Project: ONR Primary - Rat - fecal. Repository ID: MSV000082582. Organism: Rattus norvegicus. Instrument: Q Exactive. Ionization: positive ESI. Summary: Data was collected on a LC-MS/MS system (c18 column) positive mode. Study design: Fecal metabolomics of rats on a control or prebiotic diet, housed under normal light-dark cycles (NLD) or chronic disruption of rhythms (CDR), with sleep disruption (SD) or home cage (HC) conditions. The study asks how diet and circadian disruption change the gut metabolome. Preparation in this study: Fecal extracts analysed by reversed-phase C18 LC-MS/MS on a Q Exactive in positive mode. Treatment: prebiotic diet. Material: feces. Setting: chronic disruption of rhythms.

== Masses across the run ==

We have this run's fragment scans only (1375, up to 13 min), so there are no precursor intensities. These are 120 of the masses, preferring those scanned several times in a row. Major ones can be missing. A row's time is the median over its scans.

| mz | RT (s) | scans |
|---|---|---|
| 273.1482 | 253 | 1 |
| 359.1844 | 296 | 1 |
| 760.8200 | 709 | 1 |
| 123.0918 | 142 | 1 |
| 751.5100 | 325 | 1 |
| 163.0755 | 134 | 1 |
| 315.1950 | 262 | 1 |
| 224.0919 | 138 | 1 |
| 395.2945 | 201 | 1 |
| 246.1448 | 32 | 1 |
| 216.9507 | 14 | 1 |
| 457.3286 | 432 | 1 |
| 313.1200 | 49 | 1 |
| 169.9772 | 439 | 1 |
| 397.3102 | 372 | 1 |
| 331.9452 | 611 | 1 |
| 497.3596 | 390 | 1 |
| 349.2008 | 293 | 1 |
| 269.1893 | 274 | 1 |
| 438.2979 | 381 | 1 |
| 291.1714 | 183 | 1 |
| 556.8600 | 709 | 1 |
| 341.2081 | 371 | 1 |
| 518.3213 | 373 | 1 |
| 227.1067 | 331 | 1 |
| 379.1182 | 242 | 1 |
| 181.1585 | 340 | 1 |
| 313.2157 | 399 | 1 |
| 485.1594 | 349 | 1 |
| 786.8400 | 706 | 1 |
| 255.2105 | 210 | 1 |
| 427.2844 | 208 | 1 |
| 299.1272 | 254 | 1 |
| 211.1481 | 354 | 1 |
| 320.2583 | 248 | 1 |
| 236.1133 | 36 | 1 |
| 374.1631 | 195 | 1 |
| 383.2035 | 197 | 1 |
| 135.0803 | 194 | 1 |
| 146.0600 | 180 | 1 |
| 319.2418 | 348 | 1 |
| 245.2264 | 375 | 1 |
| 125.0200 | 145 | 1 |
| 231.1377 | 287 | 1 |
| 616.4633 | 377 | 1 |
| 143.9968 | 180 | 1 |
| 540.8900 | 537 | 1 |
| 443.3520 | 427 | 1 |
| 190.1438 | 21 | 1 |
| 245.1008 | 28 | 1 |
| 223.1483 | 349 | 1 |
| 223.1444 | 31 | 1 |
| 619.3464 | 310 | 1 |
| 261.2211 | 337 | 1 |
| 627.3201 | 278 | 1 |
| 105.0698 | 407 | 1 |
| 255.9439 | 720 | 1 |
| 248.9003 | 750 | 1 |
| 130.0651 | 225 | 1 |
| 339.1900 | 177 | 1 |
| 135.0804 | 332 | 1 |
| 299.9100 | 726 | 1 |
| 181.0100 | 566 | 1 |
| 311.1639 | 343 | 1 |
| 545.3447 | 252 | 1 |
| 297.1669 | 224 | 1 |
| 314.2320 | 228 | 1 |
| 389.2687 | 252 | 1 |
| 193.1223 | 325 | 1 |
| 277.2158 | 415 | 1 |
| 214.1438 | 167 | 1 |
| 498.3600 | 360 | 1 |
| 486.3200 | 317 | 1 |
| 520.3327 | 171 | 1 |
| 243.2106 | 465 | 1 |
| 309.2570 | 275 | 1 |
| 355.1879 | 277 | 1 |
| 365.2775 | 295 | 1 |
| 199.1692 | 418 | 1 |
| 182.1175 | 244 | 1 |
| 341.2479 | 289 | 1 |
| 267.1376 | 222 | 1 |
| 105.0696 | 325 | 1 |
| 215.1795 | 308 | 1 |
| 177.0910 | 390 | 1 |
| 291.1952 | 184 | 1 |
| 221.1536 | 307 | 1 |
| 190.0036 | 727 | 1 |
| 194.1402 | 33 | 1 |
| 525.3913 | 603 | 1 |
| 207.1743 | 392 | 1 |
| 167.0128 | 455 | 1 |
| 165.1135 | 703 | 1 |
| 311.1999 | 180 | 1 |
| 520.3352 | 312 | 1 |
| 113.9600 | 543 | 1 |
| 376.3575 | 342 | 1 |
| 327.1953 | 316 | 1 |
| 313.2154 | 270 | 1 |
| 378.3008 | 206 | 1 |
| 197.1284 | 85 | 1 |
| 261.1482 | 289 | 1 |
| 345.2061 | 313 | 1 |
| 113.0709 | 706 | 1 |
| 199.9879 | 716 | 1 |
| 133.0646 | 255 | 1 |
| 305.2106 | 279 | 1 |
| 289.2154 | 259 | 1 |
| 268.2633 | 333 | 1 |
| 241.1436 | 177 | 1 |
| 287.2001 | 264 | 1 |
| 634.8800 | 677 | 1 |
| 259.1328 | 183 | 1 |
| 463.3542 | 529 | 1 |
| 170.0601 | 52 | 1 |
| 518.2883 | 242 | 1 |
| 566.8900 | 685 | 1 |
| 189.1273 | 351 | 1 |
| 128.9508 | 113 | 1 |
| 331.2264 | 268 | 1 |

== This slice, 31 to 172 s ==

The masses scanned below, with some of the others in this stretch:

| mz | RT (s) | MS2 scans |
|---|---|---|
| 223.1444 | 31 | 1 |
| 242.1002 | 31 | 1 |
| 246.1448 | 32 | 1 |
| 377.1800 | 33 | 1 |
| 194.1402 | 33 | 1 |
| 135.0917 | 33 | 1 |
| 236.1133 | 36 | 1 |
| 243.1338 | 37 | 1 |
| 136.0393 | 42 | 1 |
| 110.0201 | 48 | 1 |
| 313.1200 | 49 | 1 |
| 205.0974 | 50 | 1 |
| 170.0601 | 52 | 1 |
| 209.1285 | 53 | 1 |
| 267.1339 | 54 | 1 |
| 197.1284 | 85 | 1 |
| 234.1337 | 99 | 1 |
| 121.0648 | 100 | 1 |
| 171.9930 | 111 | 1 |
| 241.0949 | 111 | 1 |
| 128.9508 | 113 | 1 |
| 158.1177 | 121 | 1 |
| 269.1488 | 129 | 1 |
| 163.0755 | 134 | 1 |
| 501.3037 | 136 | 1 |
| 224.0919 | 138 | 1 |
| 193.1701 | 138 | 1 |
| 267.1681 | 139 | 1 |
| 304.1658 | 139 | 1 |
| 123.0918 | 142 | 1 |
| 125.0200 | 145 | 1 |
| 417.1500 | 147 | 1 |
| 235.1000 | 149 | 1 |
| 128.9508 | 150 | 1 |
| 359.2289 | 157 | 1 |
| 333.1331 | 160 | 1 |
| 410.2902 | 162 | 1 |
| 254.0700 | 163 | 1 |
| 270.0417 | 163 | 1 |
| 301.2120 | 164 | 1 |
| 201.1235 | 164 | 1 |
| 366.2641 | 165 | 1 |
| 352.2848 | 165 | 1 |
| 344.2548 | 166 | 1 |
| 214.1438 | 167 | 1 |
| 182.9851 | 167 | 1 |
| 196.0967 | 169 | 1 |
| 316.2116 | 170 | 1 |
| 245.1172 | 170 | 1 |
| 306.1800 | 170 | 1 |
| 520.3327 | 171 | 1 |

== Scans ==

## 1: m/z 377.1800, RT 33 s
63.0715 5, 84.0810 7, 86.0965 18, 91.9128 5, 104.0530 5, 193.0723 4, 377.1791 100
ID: Small ions: 86.0965 C5H12N+, 84.0810 C5H10N+. Commonly read as 86.0965 (leucine or isoleucine immonium), 84.0810 (lysine or pipecolate immonium), though other structures fit.

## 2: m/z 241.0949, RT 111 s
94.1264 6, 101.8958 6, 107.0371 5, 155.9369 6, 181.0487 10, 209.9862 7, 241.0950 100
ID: Tentative composition C12H14N2NaO2+. A better scan would help confirm this.

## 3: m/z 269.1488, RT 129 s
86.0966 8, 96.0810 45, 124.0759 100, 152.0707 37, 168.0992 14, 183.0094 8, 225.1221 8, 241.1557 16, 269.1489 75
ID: Small ions: 152.0707 C8H10NO2+, 124.0759 C7H10NO+, 96.0810 C6H10N+, 86.0966 C5H12N+. Candidate ion formulas, none certain: C13H21N2O4+ 0.44.

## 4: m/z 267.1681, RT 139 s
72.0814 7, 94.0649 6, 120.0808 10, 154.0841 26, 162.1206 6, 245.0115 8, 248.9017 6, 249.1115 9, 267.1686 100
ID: Ion C12H24N2NaO3+, likely [M+Na]+ of C12H24N2O3; structure open.
Peaks:
72.0814: C4H10N+
94.0649: C6H8N+
120.0808: C8H10N+
154.0841: C6H13NNaO2+
267.1686: C12H24N2NaO3+ (precursor)
Candidates for C12H24N2O3 [M+Na]+, with the chance of each:
Leucylleucine, CC(C)CC(N)C(=O)NC(CC(C)C)C(=O)O (18%)
none of these (82%)

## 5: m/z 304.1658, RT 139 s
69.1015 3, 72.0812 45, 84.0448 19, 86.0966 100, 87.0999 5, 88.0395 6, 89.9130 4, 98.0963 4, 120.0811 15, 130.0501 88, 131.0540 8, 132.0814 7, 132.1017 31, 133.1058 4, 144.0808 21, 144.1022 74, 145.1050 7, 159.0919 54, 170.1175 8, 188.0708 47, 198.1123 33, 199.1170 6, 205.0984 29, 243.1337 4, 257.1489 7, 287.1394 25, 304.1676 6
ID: [M+H]+ of C16H21N3O3; probably Val-trp, CC(C)C(N)C(=O)NC(Cc1c[nH]c2ccccc12)C(=O)O or a near isomer. Class: Carboxylic acids and derivatives.
Peaks:
72.0812: C4H10N+
84.0448: C4H6NO+
86.0966: C5H12N+
88.0395: C3H6NO2+
98.0963: C6H12N+
120.0811: C8H10N+
130.0501: C5H8NO3+
132.0814: C9H10N+
132.1017: C6H14NO2+
144.0808: C10H10N+
144.1022: C7H14NO2+
159.0919: C10H11N2+
170.1175: C9H16NO2+
188.0708: C11H10NO2+
198.1123: C10H16NO3+
205.0984: C11H13N2O2+ (C5H9NO lost)
287.1394: C16H19N2O3+ (NH3 lost)
304.1676: C16H22N3O3+ (precursor)
Candidates for C16H21N3O3 [M+H]+, with the chance of each:
Val-trp, CC(C)C(N)C(=O)NC(Cc1c[nH]c2ccccc12)C(=O)O (25%)
2-(2-aminopentanoylamino)-3-(1H-indol-3-yl)propanoic acid, CCCC(N)C(=O)NC(Cc1c[nH]c2ccccc12)C(=O)O (6%)
none of these (69%)

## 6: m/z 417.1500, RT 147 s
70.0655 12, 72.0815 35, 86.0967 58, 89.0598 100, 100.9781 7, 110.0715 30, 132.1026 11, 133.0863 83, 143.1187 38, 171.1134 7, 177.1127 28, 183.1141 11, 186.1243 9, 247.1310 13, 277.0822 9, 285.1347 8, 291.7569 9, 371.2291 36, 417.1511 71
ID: Small ions: 171.1134 C8H15N2O2+, 143.1187 C7H15N2O+, 133.0863 C6H13O3+, 132.1026 C6H14NO2+, 110.0715 C5H8N3+, 89.0598 C4H9O2+, 86.0967 C5H12N+, 72.0815 C4H10N+, 70.0655 C4H8N+. Commonly read as 133.0863 (polyethylene glycol unit), 110.0715 (histidine immonium), 89.0598 (polyethylene glycol unit), though other structures fit.

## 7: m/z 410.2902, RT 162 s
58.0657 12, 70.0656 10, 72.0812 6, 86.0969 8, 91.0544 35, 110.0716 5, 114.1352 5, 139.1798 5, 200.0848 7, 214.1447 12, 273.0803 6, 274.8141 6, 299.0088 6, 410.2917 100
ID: Tentative composition C23H40NO5+.
Peaks:
58.0657: C3H8N+
70.0656: C4H8N+
72.0812: C4H10N+
86.0969: C5H12N+
91.0544: C7H7+
214.1447: C11H20NO3+
410.2917: C23H40NO5+ (precursor)

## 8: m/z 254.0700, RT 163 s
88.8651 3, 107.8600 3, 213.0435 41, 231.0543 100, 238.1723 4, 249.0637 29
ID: Likely metal adduct ion.

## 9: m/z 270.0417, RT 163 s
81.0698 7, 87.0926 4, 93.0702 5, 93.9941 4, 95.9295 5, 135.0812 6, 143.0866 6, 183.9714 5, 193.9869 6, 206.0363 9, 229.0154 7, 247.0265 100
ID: Small ions: 81.0698 C6H9+.

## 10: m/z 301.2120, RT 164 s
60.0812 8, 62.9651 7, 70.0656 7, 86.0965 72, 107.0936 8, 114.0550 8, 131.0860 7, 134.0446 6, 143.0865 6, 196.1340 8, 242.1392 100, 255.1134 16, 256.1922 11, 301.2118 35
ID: Tentative composition C15H29N2O4+.
Peaks:
60.0812: C3H10N+
70.0656: C4H8N+
86.0965: C5H12N+
114.0550: C5H8NO2+
131.0860: C10H11+
134.0446: C4H8NO4+
143.0865: C11H11+
196.1340: C11H18NO2+
242.1392: C12H20NO4+ (C3H9N lost)
301.2118: C15H29N2O4+ (precursor)

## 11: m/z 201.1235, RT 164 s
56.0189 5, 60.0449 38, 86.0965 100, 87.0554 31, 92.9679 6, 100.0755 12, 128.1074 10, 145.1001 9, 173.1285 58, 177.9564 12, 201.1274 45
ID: Ion C9H17N2O3+, likely [M+H]+ of C9H16N2O3; structure open. Class: Carboxylic acids and derivatives.
Peaks:
60.0449: C2H6NO+
86.0965: C5H12N+
87.0554: C3H7N2O+
100.0755: C5H10NO+
128.1074: C7H14NO+ (C2H3NO2 lost)
173.1285: C8H17N2O2+ (CO lost)
Candidates for C9H16N2O3 [M+H]+, with the chance of each:
Cyclo-(Ile-Ser), CCC(C)C1NC(=O)C(CO)NC1=O (26%)
CC(C)CC1N=C(O)C(CO)N=C1O (19%)
none of these (55%)

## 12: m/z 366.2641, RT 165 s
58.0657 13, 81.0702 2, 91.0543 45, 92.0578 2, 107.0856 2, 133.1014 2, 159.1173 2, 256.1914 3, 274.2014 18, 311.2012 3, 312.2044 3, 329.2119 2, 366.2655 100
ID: Tentative composition C21H36NO4+.
Peaks:
58.0657: C3H8N+
81.0702: C6H9+
91.0543: C7H7+
133.1014: C10H13+
159.1173: C12H15+
256.1914: C14H26NO3+
274.2014: C14H28NO4+ (C7H8 lost)
366.2655: C21H36NO4+ (precursor)

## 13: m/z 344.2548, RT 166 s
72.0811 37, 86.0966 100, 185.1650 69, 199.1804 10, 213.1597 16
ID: Ion C17H34N3O4+, likely [M+H]+ of C17H33N3O4; structure open. Class: Polypeptides.
Peaks:
72.0811: C4H10N+
86.0966: C5H12N+
185.1650: C10H21N2O+
199.1804: C11H23N2O+
213.1597: C11H21N2O2+
Candidates for C17H33N3O4 [M+H]+, with the chance of each:
Val-Ile-Ile, CCC(C)C(NC(=O)C(NC(=O)C(N)C(C)C)C(C)CC)C(=O)O (6%)
Val-Ile-Leu, CCC(C)C(NC(=O)C(N)C(C)C)C(=O)NC(CC(C)C)C(=O)O (4%)
Val-Leu-Ile, CCC(C)C(NC(=O)C(CC(C)C)NC(=O)C(N)C(C)C)C(=O)O (3%)
none of these (87%)

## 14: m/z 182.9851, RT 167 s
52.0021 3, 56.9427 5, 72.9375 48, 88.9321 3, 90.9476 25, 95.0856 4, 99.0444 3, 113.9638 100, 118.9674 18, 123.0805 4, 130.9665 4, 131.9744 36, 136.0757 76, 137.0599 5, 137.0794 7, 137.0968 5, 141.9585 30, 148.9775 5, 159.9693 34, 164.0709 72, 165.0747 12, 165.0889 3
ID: Reads as iron adduct ion (FeC5H7N2O2+). A better scan would help confirm this.

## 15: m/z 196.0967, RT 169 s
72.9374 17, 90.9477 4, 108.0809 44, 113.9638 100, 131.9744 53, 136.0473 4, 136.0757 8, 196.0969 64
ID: The ion is C10H14NO3+. A better scan would help confirm this. Much of the strong signal is not assigned to this ion.

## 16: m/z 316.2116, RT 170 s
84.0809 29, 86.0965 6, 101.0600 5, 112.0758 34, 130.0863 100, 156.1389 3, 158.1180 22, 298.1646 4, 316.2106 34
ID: Ion C16H30NO5+, likely [M+H]+ of C16H29NO5; structure open.
Peaks:
84.0809: C5H10N+
86.0965: C5H12N+
101.0600: C5H9O2+
112.0758: C6H10NO+
130.0863: C6H12NO2+
158.1180: C8H16NO2+
316.2106: C16H30NO5+ (precursor)

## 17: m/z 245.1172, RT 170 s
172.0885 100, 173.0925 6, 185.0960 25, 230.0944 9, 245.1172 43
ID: Ion C15H17O3+, likely [M+H]+ of C15H16O3; structure open.
Peaks:
172.0885: C12H12O+•
185.0960: C13H13O+ (C2H4O2 lost)
245.1172: C15H17O3+ (precursor)

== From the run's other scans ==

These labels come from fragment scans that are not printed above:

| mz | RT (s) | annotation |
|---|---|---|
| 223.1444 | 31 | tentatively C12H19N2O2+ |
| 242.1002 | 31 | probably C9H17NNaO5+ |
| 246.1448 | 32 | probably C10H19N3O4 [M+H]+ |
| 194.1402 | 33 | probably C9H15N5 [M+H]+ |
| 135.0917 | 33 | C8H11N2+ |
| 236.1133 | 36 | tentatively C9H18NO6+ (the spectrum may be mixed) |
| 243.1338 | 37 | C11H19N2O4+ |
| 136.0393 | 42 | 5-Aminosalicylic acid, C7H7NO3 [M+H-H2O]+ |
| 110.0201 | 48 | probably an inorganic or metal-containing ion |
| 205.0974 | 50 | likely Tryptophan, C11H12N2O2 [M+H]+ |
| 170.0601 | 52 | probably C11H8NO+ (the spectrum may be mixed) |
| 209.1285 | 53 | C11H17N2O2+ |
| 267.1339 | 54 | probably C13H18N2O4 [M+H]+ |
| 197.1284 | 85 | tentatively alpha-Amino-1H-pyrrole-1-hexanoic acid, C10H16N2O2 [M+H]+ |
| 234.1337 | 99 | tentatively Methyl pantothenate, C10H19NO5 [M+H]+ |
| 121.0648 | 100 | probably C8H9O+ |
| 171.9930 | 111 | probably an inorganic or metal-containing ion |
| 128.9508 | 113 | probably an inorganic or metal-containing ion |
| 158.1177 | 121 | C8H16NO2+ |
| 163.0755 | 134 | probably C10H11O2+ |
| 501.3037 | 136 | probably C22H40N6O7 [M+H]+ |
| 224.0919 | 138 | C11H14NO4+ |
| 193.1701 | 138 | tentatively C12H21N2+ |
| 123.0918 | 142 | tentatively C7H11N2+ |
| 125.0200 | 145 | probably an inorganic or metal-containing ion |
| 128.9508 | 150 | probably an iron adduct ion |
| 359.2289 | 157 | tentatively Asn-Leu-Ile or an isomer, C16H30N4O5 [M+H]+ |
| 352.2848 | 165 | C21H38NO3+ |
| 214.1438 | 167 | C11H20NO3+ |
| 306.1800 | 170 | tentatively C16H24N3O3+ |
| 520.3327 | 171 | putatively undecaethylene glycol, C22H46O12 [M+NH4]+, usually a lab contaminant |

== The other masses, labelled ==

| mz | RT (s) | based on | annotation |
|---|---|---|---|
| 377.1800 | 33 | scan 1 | unknown |
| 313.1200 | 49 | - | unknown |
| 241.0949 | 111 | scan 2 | tentatively C12H14N2NaO2+ |
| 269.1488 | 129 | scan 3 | unknown |
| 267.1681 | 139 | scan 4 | probably C12H24N2O3 [M+Na]+ |
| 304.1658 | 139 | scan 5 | likely Val-trp or an isomer, C16H21N3O3 [M+H]+ |
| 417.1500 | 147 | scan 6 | unknown |
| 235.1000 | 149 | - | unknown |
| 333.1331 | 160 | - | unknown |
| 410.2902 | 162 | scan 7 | tentatively C23H40NO5+ |
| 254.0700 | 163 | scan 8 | probably a metal adduct ion |
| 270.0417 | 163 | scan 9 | unknown |
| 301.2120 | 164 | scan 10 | tentatively C15H29N2O4+ |
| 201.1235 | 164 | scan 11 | probably C9H16N2O3 [M+H]+ |
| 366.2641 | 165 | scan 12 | tentatively C21H36NO4+ |
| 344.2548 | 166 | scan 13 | probably C17H33N3O4 [M+H]+ |
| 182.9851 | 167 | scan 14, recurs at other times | probably an iron adduct ion (perhaps background, or a peak's tail) |
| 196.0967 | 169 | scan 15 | probably C10H14NO3+ (the spectrum may be mixed) |
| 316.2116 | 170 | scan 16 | probably C16H29NO5 [M+H]+ |
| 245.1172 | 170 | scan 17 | probably C15H16O3 [M+H]+ |